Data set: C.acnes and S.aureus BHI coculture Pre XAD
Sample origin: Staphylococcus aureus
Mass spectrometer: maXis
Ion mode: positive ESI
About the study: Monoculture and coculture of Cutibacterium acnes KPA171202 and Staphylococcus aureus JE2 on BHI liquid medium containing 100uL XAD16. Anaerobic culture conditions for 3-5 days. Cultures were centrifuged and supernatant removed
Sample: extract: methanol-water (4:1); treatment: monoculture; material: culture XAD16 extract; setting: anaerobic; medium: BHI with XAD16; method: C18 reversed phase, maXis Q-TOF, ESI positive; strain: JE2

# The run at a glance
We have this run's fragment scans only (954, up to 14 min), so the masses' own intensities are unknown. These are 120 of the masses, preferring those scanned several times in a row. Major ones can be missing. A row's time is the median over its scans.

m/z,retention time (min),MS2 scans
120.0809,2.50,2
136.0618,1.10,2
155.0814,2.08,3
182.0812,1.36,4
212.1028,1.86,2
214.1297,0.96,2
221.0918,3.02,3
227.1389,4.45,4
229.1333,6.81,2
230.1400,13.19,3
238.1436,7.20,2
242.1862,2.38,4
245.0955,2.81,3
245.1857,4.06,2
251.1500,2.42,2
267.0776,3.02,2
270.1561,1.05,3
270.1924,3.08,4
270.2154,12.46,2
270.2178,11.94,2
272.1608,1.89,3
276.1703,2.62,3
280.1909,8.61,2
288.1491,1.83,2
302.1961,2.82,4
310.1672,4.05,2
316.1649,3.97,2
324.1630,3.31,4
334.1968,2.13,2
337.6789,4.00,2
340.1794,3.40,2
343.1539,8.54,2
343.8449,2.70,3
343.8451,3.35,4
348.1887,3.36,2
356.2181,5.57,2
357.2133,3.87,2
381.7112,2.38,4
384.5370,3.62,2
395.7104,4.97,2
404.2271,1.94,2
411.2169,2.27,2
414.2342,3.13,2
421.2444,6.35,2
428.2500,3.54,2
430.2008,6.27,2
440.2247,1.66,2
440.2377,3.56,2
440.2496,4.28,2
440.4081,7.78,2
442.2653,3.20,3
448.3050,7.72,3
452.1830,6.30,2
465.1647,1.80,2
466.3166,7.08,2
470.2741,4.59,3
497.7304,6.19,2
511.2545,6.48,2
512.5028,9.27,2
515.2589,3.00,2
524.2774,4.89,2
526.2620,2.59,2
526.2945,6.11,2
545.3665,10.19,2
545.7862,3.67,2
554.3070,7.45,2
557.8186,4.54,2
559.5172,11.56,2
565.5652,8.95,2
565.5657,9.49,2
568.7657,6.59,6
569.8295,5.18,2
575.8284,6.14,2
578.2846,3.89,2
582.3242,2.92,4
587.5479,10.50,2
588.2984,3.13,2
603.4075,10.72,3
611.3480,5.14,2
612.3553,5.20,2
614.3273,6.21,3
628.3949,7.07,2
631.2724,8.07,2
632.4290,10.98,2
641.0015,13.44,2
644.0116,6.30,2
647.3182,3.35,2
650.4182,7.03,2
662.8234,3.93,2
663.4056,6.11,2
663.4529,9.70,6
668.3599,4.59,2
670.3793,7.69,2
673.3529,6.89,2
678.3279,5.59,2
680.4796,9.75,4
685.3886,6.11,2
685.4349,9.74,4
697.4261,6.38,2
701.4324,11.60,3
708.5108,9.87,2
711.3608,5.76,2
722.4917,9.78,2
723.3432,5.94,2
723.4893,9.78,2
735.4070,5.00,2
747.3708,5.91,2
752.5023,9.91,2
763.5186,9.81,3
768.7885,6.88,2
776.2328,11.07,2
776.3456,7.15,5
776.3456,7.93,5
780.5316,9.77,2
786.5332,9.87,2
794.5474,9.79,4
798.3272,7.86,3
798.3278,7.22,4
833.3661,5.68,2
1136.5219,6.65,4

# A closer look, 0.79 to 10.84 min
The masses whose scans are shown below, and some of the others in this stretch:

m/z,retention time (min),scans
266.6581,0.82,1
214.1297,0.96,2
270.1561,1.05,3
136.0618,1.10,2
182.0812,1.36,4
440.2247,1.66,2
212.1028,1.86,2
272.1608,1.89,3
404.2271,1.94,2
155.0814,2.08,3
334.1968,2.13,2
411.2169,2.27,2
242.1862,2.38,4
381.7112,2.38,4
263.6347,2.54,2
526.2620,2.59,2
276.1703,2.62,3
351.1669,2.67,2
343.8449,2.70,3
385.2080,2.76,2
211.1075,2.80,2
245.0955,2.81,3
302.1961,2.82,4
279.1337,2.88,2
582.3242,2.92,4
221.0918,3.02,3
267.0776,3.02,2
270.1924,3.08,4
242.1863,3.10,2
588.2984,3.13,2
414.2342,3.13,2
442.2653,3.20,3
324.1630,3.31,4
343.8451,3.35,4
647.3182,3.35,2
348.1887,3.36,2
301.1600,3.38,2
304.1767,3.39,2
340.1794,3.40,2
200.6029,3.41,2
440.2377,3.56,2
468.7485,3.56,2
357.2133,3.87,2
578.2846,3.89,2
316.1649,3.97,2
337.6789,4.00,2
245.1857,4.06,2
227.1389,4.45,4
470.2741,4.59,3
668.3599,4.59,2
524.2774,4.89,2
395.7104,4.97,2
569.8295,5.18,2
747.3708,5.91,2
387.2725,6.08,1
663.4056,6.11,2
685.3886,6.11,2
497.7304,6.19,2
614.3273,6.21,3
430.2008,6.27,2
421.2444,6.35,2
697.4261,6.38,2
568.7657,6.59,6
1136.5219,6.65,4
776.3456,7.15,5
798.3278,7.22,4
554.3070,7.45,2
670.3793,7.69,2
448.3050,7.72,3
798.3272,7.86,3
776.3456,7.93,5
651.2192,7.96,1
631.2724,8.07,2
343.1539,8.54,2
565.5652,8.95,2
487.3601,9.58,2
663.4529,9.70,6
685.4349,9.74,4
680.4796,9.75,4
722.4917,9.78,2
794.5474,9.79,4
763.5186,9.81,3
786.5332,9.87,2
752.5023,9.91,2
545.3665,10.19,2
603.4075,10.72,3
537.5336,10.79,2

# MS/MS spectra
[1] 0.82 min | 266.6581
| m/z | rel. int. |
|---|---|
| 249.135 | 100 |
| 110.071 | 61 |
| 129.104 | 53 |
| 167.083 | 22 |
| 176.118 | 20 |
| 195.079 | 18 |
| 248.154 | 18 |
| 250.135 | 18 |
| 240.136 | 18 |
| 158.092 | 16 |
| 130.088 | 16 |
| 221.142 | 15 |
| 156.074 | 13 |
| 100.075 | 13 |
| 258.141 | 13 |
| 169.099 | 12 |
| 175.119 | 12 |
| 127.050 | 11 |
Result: No formula scored well. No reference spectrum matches.

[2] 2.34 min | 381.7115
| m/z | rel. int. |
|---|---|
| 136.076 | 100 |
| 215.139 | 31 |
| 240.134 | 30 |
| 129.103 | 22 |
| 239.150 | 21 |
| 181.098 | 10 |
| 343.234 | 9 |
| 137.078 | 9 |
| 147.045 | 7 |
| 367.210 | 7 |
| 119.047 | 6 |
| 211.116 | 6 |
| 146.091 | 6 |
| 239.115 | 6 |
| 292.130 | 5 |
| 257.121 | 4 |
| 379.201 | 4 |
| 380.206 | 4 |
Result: By mass alone: 136.076 C8H10NO+, 129.103 C6H13N2O+. Often a marker: 136.076 (tyrosine immonium); isomers are possible. No formula scored well. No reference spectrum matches.

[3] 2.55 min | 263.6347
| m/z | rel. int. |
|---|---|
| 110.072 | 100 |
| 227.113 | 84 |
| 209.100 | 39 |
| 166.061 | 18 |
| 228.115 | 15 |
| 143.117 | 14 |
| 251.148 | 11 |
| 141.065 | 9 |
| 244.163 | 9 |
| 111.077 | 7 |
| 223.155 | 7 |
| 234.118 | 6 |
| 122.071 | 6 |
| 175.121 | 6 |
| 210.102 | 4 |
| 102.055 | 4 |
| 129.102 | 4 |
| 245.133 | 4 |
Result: No formula scored well. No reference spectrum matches.

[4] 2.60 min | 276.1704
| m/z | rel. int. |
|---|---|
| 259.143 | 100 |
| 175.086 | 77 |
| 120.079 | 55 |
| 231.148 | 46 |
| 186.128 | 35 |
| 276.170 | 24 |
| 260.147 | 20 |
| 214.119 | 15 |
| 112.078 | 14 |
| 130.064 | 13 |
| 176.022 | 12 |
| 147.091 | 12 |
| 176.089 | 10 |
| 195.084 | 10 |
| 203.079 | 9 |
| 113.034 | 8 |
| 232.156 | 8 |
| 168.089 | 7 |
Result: Losses from the precursor: NH3 to 259.143, CH3NO to 231.148. By mass alone: 147.091 C9H11N2+, 113.034 C4H5N2O2+. No formula scored well. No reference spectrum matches.

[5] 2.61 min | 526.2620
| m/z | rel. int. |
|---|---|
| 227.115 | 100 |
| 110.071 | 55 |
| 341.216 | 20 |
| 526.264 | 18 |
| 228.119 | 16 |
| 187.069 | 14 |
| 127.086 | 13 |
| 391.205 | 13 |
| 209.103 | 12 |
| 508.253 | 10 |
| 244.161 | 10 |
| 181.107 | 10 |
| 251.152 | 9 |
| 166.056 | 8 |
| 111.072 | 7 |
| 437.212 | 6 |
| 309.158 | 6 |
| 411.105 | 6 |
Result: Tentatively CC(C)CC(NC(=O)CNC(=O)C(N)CCC(=O)O)C(=O)NC(Cc1cnc[nH]1)C(=O)NC(C)C(=O)O or a related isomer (C22H35N7O8, [M+H]+). (p = 0.52). Likely class: Polypeptides.
Possible structures for C22H35N7O8 [M+H]+ (probability): CC(C)CC(NC(=O)CNC(=O)C(N)CCC(=O)O)C(=O)NC(Cc1cnc[nH]1)C(=O)NC(C)C(=O)O 0.24; CCC(C)C(NC(=O)CNC(=O)C(N)CCC(=O)O)C(=O)NC(Cc1cnc[nH]1)C(=O)NC(C)C(=O)O (in silico) 0.03; none of these 0.73
Peak assignments: 110.071 = C5H8N3+; 127.086 = C6H11N2O+; 181.107 = C7H17O5+; 187.069 = C5H9N5O3+•; 227.115 = C9H15N4O3+; 391.205 = C15H29N5O7+•; 437.212 = C19H29N6O6+; 508.253 = C22H34N7O7+; 526.264 = C22H36N7O8+ (precursor)

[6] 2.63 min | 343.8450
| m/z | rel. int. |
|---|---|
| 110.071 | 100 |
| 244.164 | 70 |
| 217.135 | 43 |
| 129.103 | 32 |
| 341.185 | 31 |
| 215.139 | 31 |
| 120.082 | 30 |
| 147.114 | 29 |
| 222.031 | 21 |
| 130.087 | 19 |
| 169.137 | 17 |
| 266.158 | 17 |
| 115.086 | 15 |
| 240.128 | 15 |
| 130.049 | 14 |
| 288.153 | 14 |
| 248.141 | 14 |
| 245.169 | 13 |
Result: By mass alone: 130.087 C6H12NO2+, 129.103 C6H13N2O+, 115.086 C5H11N2O+. No formula scored well. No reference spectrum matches.

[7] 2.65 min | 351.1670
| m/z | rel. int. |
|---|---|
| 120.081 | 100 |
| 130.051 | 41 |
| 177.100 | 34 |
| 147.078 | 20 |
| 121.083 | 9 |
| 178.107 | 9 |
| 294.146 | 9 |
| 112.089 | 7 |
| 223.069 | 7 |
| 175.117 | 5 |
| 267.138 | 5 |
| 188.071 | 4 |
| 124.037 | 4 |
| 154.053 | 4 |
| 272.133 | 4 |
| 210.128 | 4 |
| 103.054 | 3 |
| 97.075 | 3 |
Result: Tentatively Gly-Phe-Gln, NCC(=O)NC(Cc1ccccc1)C(=O)NC(CCC(N)=O)C(=O)O or a related isomer (C16H22N4O5, [M+H]+). (p = 0.66).
Peak assignments: 120.081 = C8H10N+; 130.051 = C5H8NO3+; 178.107 = C7H16NO4+; 188.071 = C11H10NO2+

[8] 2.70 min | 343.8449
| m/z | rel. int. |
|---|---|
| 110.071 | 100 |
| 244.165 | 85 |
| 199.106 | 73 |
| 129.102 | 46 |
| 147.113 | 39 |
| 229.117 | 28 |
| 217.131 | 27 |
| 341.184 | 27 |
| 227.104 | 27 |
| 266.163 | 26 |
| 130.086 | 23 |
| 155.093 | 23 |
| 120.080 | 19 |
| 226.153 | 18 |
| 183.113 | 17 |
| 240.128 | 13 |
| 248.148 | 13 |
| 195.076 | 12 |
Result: By mass alone: 120.080 C8H10N+. Often a marker: 120.080 (phenylalanine immonium); isomers are possible. No formula scored well. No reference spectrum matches.

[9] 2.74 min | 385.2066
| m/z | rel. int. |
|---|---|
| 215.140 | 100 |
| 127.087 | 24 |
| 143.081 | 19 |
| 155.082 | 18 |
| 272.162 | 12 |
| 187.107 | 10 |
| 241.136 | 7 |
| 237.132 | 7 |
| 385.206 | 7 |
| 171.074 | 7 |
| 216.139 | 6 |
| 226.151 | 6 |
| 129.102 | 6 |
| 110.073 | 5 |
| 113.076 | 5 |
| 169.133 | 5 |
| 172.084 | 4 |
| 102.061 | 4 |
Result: Ion formula probably C17H29N4O6+. A better scan would help confirm this. (p = 0.77).
Peak assignments: 127.087 = C6H11N2O+; 129.102 = C6H13N2O+; 143.081 = C6H11N2O2+; 155.082 = C7H11N2O2+; 169.133 = C9H17N2O+; 215.140 = C10H19N2O3+; 216.139 = C14H18NO+; 385.206 = C17H29N4O6+ (precursor)

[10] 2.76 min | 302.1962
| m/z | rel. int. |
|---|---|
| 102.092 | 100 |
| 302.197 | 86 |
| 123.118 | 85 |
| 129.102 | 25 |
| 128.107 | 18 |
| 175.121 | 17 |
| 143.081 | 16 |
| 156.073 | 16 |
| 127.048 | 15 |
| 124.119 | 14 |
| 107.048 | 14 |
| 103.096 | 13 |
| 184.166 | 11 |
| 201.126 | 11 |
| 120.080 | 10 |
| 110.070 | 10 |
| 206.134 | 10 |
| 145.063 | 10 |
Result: Ion formula probably C15H28NO5+. (p = 0.54).
Possible structures for C15H27NO5 [M+H]+ (probability): CCON1C(C)(C)CC(OC(=O)CCC(=O)O)CC1(C)C 0.15; CC1(C)CC(OC(=O)CCC(=O)O)CC(C)(C)N1CCO 0.11; none of these 0.74
Peak assignments: 102.092 = C5H12NO+; 120.080 = C8H10N+; 123.118 = C9H15+; 128.107 = C7H14NO+; 302.197 = C15H28NO5+ (precursor)

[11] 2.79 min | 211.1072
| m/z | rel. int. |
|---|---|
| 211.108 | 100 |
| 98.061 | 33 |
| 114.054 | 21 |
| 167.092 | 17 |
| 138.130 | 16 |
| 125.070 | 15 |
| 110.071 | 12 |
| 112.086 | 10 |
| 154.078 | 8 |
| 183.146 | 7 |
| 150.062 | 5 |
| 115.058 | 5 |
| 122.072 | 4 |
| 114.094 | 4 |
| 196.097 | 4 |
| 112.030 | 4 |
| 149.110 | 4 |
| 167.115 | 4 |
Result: Ion formula probably C10H15N2O3+. A better scan would help confirm this.

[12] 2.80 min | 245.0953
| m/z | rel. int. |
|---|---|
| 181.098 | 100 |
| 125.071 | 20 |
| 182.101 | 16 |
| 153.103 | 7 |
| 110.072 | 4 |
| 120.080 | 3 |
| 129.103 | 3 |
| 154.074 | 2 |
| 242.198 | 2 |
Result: Tentatively Cyclo(L-Pro-OMet), C[S+]([O-])CCC1NC(=O)C2CCCN2C1=O or a related isomer (C10H16N2O3S, [M+H]+). (p = 0.61). Likely class: Carboxylic acids and derivatives.
Peak assignments: 125.071 = C6H9N2O+; 153.103 = C8H13N2O+; 181.098 = C9H13N2O2+

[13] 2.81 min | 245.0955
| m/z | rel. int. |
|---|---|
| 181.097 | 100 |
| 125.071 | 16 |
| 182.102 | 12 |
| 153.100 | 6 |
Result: Tentatively Cyclo(L-Pro-OMet), C[S+]([O-])CCC1NC(=O)C2CCCN2C1=O or a related isomer (C10H16N2O3S, [M+H]+). (p = 0.63). Likely class: Carboxylic acids and derivatives.
Peak assignments: 125.071 = C6H9N2O+; 181.097 = C9H13N2O2+

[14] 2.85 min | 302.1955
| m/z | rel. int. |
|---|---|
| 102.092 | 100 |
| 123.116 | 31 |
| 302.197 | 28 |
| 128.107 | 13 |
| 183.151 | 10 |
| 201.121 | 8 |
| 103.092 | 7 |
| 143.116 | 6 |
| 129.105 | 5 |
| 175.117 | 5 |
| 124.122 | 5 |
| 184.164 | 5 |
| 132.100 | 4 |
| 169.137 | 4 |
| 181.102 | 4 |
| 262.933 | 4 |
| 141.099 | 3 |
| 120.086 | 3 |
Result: Ion formula probably C15H28NO5+. A better scan would help confirm this. (p = 0.89).
Possible structures for C15H27NO5 [M+H]+ (probability): CCON1C(C)(C)CC(OC(=O)CCC(=O)O)CC1(C)C 0.11; CC1(C)CC(OC(=O)CCC(=O)O)CC(C)(C)N1CCO 0.11; CC(O)N1C(C)(C)CC(OC(=O)CCC(=O)O)CC1(C)C 0.03; none of these 0.75
Peak assignments: 102.092 = C5H12NO+; 123.116 = C9H15+; 128.107 = C7H14NO+; 302.197 = C15H28NO5+ (precursor)

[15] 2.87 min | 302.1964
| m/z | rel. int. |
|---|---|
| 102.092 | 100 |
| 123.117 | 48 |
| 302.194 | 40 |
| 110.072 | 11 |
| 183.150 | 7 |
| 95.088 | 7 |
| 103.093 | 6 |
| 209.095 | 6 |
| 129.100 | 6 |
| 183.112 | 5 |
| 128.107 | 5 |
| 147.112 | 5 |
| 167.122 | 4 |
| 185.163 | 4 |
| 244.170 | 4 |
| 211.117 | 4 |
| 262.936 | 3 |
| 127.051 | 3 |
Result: Ion formula probably C15H28NO5+. A better scan would help confirm this. (p = 0.89).
Possible structures for C15H27NO5 [M+H]+ (probability): CCON1C(C)(C)CC(OC(=O)CCC(=O)O)CC1(C)C 0.11; CC1(C)CC(OC(=O)CCC(=O)O)CC(C)(C)N1CCO 0.11; CC(O)N1C(C)(C)CC(OC(=O)CCC(=O)O)CC1(C)C 0.03; none of these 0.75
Peak assignments: 102.092 = C5H12NO+; 123.117 = C9H15+; 128.107 = C7H14NO+; 302.194 = C15H28NO5+ (precursor)

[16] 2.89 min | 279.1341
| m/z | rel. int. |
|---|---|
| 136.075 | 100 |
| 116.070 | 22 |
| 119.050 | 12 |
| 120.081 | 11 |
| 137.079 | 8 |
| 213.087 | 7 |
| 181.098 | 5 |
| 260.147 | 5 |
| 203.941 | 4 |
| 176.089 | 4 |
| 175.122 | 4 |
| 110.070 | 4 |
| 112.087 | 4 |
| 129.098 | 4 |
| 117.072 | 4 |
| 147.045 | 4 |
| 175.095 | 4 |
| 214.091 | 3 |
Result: Tentatively tyrosyl-proline, NC(Cc1ccc(O)cc1)C(=O)N1CCCC1C(=O)O or a related isomer (C14H18N2O4, [M+H]+). (p = 0.50). Likely class: Carboxylic acids and derivatives.
Peak assignments: 116.070 = C5H10NO2+; 119.050 = C8H7O+; 120.081 = C8H10N+; 136.075 = C8H10NO+; 213.087 = C9H13N2O4+

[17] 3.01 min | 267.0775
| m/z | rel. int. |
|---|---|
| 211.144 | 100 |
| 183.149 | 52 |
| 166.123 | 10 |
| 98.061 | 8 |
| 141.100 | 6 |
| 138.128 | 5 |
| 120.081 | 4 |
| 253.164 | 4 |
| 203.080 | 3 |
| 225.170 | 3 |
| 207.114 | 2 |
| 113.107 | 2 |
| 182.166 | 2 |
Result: Ion formula C10H16N2NaO3S+; adduct and structure open. This ion alone may not settle the call. Some main peaks are unassigned, so the spectrum may be mixed.

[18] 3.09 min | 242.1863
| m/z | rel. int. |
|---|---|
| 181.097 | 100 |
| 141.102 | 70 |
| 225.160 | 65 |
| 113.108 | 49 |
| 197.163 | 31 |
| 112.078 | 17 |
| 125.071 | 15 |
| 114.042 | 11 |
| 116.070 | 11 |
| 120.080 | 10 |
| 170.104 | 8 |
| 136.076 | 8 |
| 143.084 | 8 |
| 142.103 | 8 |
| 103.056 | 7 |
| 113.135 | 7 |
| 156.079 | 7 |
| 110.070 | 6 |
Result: Ion C12H24N3O2+, likely [M+H]+ of C12H23N3O2; structure open. (p = 0.77).
Possible structures for C12H23N3O2 [M+H]+ (probability): 3-(4-aminobutyl)-6-(2-methylpropyl)piperazine-2,5-dione, CC(C)CC1NC(=O)C(CCCCN)NC1=O 0.23; 3-(4-aminobutyl)-6-[(2S)-butan-2-yl]piperazine-2,5-dione, CCC(C)C1NC(=O)C(CCCCN)NC1=O (in silico) 0.06; none of these 0.71
Peak assignments: 110.070 = C5H8N3+; 113.108 = C6H13N2+; 116.070 = C5H10NO2+; 120.080 = C8H10N+; 125.071 = C6H9N2O+; 141.102 = C7H13N2O+; 225.160 = C12H21N2O2+

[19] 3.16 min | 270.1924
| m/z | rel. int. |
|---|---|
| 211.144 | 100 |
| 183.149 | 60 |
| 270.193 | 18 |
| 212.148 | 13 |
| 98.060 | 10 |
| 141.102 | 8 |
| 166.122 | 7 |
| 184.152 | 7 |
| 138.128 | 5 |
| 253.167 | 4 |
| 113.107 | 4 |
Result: Tentatively cyclo(L-Leu-Arg), CC(C)CC1NC(=O)C(CCCNC(=N)N)NC1=O or a related isomer (C12H23N5O2, [M+H]+). (p = 0.51). Likely class: Carboxylic acids and derivatives.
Possible structures for C12H23N5O2 [M+H]+ (probability): cyclo(L-Leu-Arg), CC(C)CC1NC(=O)C(CCCNC(=N)N)NC1=O 0.36; CCC(C)C1NC(=O)C(CCCNC(=N)N)NC1=O (in silico) 0.08; none of these 0.56
Peak assignments: 98.060 = C5H8NO+; 113.107 = C6H13N2+; 138.128 = C9H16N+; 141.102 = C7H13N2O+; 166.122 = C10H16NO+; 183.149 = C10H19N2O+; 211.144 = C11H19N2O2+; 253.167 = C12H21N4O2+; 270.193 = C12H24N5O2+ (precursor)

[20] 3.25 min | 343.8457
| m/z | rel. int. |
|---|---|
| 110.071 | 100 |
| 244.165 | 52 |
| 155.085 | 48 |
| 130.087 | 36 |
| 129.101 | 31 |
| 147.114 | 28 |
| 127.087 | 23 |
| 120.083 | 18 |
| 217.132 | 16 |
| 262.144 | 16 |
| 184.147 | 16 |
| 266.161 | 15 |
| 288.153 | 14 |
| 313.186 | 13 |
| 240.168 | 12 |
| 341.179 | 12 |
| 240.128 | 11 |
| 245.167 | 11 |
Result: By mass alone: 130.087 C6H12NO2+, 110.071 C5H8N3+. Often a marker: 110.071 (histidine immonium); isomers are possible. No formula scored well. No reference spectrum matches.

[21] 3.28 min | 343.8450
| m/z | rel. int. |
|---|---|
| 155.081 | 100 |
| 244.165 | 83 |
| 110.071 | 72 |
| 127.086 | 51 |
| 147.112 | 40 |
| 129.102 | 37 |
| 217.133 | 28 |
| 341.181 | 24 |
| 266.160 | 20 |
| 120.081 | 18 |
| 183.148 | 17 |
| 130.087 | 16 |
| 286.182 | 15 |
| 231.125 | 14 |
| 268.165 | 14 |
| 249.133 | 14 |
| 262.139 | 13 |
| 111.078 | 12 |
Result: By mass alone: 130.087 C6H12NO2+, 120.081 C8H10N+, 110.071 C5H8N3+. Often a marker: 120.081 (phenylalanine immonium), 110.071 (histidine immonium); isomers are possible. No formula scored well. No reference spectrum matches.

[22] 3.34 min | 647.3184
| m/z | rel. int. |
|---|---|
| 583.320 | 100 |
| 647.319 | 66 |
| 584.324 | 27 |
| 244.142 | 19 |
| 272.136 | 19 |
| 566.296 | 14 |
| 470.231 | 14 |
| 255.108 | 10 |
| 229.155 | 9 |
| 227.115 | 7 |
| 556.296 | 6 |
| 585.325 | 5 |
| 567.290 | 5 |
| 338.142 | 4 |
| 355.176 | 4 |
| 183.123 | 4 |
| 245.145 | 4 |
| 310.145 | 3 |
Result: Ion formula probably C26H47N8O9S+. (p = 0.87).
Peak assignments: 229.155 = C11H21N2O3+; 272.136 = C10H18N5O4+; 556.296 = C25H42N5O9+; 647.319 = C26H47N8O9S+ (precursor)

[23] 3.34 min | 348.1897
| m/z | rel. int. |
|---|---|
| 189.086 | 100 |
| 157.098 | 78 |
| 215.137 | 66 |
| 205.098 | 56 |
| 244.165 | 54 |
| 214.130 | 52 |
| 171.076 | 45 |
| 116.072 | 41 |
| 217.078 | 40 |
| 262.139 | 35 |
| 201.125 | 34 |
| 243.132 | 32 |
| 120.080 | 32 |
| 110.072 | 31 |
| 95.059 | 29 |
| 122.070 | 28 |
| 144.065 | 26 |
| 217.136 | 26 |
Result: By mass alone: 171.076 C7H11N2O3+, 144.065 C6H10NO3+, 120.080 C8H10N+. Often a marker: 120.080 (phenylalanine immonium); isomers are possible. No formula scored well. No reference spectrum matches.

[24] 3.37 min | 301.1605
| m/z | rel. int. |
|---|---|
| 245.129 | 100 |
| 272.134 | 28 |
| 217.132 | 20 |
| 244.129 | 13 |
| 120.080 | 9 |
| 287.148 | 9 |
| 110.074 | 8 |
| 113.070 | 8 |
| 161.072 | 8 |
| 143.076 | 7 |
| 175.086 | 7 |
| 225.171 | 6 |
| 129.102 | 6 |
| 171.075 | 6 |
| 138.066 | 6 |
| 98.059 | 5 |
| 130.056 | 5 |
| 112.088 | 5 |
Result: By mass alone: 138.066 C6H8N3O+. No formula scored well. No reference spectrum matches.

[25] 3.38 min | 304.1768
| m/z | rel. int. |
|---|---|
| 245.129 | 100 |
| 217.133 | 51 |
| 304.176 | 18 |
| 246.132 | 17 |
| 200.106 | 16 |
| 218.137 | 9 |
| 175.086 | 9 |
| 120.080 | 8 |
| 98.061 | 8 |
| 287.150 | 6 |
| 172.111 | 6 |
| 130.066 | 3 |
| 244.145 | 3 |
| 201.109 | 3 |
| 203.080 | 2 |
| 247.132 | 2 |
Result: [M+H]+ of C15H21N5O2; probably N=C(N)NCCCC1NC(=O)C(Cc2ccccc2)NC1=O or a near isomer. (p = 0.74). Likely class: Carboxylic acids and derivatives.
Peak assignments: 98.061 = C5H8NO+; 120.080 = C8H10N+; 172.111 = C12H14N+; 175.086 = C10H11N2O+; 200.106 = C13H14NO+; 217.133 = C13H17N2O+; 245.129 = C14H17N2O2+; 287.150 = C15H19N4O2+; 304.176 = C15H22N5O2+ (precursor)

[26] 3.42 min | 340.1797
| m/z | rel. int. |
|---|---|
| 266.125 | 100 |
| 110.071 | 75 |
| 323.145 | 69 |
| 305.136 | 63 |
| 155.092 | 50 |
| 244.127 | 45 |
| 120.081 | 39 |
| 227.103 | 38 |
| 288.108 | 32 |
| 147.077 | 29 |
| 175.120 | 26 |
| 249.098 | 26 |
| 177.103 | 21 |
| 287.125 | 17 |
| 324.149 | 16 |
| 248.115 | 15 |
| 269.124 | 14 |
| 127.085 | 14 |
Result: By mass alone: 120.081 C8H10N+. Often a marker: 120.081 (phenylalanine immonium); isomers are possible. No formula scored well. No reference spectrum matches.

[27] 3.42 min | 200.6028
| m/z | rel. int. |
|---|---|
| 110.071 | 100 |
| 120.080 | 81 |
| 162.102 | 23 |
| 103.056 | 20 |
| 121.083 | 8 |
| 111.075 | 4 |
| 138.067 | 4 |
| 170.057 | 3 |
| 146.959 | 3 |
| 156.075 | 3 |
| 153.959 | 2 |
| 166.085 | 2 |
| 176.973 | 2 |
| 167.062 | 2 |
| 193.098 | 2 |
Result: No formula scored well. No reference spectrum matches.

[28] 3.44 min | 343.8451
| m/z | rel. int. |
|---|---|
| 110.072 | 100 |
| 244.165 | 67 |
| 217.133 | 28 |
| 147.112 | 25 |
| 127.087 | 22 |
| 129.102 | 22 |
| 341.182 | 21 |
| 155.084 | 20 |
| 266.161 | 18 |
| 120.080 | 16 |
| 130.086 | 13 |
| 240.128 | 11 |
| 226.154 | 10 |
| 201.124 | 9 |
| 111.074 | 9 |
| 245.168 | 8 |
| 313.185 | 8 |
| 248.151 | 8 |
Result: By mass alone: 129.102 C6H13N2O+, 120.080 C8H10N+. Often a marker: 120.080 (phenylalanine immonium); isomers are possible. No formula scored well. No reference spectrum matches.

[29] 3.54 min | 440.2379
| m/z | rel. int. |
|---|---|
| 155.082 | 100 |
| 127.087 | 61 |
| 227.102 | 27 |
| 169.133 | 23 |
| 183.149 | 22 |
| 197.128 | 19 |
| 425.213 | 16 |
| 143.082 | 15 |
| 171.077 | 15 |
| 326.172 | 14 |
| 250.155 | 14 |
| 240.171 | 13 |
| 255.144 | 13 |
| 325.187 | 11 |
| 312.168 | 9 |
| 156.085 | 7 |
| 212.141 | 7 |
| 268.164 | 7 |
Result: By mass alone: 143.082 C6H11N2O2+. Ranked ion formulas (unconfirmed): C21H34N3O7+ 0.12. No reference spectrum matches.

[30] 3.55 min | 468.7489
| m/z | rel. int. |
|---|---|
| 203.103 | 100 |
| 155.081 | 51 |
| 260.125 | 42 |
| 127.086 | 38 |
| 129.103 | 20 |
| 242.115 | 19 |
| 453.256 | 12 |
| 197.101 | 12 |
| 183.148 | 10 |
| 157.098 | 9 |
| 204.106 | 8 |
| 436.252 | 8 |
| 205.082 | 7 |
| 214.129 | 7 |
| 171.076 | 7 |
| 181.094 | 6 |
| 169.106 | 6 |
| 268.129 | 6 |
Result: By mass alone: 171.076 C7H11N2O3+, 129.103 C6H13N2O+. No formula scored well. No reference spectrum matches.

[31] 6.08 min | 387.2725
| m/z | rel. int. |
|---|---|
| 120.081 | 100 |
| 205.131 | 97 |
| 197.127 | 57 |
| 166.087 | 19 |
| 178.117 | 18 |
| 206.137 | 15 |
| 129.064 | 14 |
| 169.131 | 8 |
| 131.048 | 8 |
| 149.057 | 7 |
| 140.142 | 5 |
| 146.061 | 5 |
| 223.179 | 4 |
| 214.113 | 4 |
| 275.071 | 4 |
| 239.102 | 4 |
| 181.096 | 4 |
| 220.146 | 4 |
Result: Ion formula C20H36N4NaO2+; adduct and structure open. A better scan would help confirm this. (p = 0.95).
Peak assignments: 120.081 = C8H10N+; 129.064 = C3H10N2NaO2+; 146.061 = C9H8NO+; 149.057 = C7H10NaO2+; 166.087 = C9H12NO2+; 169.131 = C7H18N2NaO+; 197.127 = C8H18N2NaO2+; 205.131 = C10H18N2NaO+

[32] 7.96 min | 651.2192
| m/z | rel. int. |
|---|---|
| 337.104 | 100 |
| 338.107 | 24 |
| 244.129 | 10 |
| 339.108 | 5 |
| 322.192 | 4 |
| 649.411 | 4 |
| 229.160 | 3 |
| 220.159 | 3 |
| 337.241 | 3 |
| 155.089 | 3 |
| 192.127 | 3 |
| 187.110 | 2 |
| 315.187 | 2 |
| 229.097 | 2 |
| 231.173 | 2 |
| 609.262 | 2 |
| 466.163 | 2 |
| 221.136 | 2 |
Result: Ion formula probably C36H36NaO10+. (p = 0.57).
Peak assignments: 337.104 = C18H18NaO5+

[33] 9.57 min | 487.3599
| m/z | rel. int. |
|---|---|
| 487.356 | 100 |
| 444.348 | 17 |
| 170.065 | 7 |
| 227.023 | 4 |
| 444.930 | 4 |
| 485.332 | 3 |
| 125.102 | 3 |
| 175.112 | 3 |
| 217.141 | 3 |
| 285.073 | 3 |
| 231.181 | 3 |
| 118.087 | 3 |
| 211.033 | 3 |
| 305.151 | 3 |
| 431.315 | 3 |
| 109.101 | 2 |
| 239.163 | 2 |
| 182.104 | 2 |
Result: By mass alone: 118.087 C5H12NO2+, 109.101 C8H13+. No formula scored well. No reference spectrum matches.

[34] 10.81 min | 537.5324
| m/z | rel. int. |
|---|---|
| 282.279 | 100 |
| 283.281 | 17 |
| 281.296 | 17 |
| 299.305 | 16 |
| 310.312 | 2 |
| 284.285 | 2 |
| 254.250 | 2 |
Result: Tentatively N-[2-(hexadecanoylamino)ethyl]hexadecanamide, CCCCCCCCCCCCCCCC(=O)NCCNC(=O)CCCCCCCCCCCCCCC or a related isomer (C34H68N2O2, [M+H]+). (p = 0.68). Likely class: Fatty Acyls.
Peak assignments: 281.296 = C18H37N2+; 282.279 = C18H36NO+; 299.305 = C18H39N2O+

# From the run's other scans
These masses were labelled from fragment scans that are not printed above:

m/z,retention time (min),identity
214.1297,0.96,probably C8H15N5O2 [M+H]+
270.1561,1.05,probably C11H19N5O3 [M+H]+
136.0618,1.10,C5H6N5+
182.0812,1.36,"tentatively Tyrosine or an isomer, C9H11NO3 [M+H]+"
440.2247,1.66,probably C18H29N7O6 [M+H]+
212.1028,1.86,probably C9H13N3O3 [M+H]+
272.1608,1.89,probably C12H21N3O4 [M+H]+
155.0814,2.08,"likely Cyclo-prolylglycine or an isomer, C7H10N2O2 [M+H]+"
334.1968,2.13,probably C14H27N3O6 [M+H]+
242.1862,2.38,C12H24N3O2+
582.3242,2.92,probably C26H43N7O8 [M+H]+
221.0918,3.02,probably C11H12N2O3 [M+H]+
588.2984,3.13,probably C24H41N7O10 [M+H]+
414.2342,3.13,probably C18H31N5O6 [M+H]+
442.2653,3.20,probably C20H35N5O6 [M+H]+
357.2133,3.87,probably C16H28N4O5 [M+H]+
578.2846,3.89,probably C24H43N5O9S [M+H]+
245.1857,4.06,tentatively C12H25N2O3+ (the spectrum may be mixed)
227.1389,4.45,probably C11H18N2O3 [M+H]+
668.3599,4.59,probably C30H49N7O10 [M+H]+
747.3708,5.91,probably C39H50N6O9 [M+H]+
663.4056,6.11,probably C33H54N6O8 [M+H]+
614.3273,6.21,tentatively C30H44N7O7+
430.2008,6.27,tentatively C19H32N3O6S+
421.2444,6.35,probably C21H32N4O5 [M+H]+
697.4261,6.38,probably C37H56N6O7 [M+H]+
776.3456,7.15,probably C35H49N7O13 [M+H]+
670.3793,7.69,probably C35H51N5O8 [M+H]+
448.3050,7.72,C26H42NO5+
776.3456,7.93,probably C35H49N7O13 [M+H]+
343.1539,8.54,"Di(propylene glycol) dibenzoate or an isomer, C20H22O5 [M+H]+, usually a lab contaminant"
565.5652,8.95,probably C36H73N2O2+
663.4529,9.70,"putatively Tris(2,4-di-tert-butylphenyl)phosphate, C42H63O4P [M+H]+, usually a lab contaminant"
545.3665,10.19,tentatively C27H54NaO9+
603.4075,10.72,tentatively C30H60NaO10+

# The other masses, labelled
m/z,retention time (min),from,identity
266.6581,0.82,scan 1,unlabelled
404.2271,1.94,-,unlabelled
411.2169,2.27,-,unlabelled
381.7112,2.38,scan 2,unlabelled
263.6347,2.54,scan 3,unlabelled
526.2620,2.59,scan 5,"tentatively CC(C)CC(NC(=O)CNC(=O)C(N)CCC(=O)O)C(=O)NC(Cc1cnc[nH]1)C(=O)NC(C)C(=O)O or an isomer, C22H35N7O8 [M+H]+"
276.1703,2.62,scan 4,unlabelled
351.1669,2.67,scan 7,"tentatively Gly-Phe-Gln or an isomer, C16H22N4O5 [M+H]+"
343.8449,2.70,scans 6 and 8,unlabelled
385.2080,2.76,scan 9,tentatively C17H29N4O6+
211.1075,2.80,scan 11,tentatively C10H15N2O3+
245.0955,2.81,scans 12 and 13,"tentatively Cyclo(L-Pro-OMet) or an isomer, C10H16N2O3S [M+H]+"
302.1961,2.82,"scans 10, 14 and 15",tentatively C15H28NO5+
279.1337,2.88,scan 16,"tentatively tyrosyl-proline or an isomer, C14H18N2O4 [M+H]+"
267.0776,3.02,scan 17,probably C10H16N2NaO3S+ (the spectrum may be mixed)
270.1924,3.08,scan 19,"tentatively cyclo(L-Leu-Arg) or an isomer, C12H23N5O2 [M+H]+"
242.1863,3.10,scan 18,probably C12H23N3O2 [M+H]+
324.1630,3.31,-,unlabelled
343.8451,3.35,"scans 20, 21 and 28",unlabelled
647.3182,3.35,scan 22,tentatively C26H47N8O9S+
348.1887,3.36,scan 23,unlabelled
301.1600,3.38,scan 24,unlabelled
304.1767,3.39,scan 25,"likely N=C(N)NCCCC1NC(=O)C(Cc2ccccc2)NC1=O or an isomer, C15H21N5O2 [M+H]+"
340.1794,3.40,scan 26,unlabelled
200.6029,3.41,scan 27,unlabelled
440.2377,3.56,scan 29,unlabelled
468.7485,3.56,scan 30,unlabelled
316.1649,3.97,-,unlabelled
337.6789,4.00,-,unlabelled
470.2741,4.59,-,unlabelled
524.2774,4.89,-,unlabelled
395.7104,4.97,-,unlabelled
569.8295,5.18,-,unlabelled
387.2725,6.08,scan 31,probably C20H36N4NaO2+
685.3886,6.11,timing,probably [M+Na]+ of the molecule that gives 663.4056 (C33H54N6O8)
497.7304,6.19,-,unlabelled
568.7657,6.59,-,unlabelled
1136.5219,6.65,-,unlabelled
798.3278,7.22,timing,probably [M+Na]+ of the molecule that gives 776.3456 (C35H49N7O13)
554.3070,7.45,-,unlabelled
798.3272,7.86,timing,probably [M+Na]+ of the molecule that gives 776.3456 (C35H49N7O13)
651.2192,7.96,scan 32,tentatively C36H36NaO10+
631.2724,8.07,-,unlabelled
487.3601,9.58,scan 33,unlabelled
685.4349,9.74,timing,"probably [M+Na]+ of the molecule that gives 663.4529 (putatively Tris(2,4-di-tert-butylphenyl)phosphate), usually a lab contaminant"
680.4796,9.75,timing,"probably [M+NH4]+ of the molecule that gives 663.4529 (putatively Tris(2,4-di-tert-butylphenyl)phosphate), usually a lab contaminant"
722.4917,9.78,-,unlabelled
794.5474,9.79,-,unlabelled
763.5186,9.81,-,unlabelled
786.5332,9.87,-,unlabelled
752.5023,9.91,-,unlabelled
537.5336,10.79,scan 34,"tentatively N-[2-(hexadecanoylamino)ethyl]hexadecanamide or an isomer, C34H68N2O2 [M+H]+, usually a lab contaminant"

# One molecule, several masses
- At 6.11 min, 2 masses probably come from one molecule, C33H54N6O8: 663.4056 [M+H]+ and 685.3886 [M+Na]+.
- At 7.15 min, 2 masses probably come from one molecule, C35H49N7O13: 776.3456 [M+H]+ and 798.3278 [M+Na]+.
- At 7.93 min, 2 masses probably come from one molecule, C35H49N7O13: 776.3456 [M+H]+ and 798.3272 [M+Na]+.
- At 9.70 min, 3 masses probably come from one molecule, putatively Tris(2,4-di-tert-butylphenyl)phosphate (C42H63O4P), usually a lab contaminant: 663.4529 [M+H]+, 685.4349 [M+Na]+ and 680.4796 [M+NH4]+.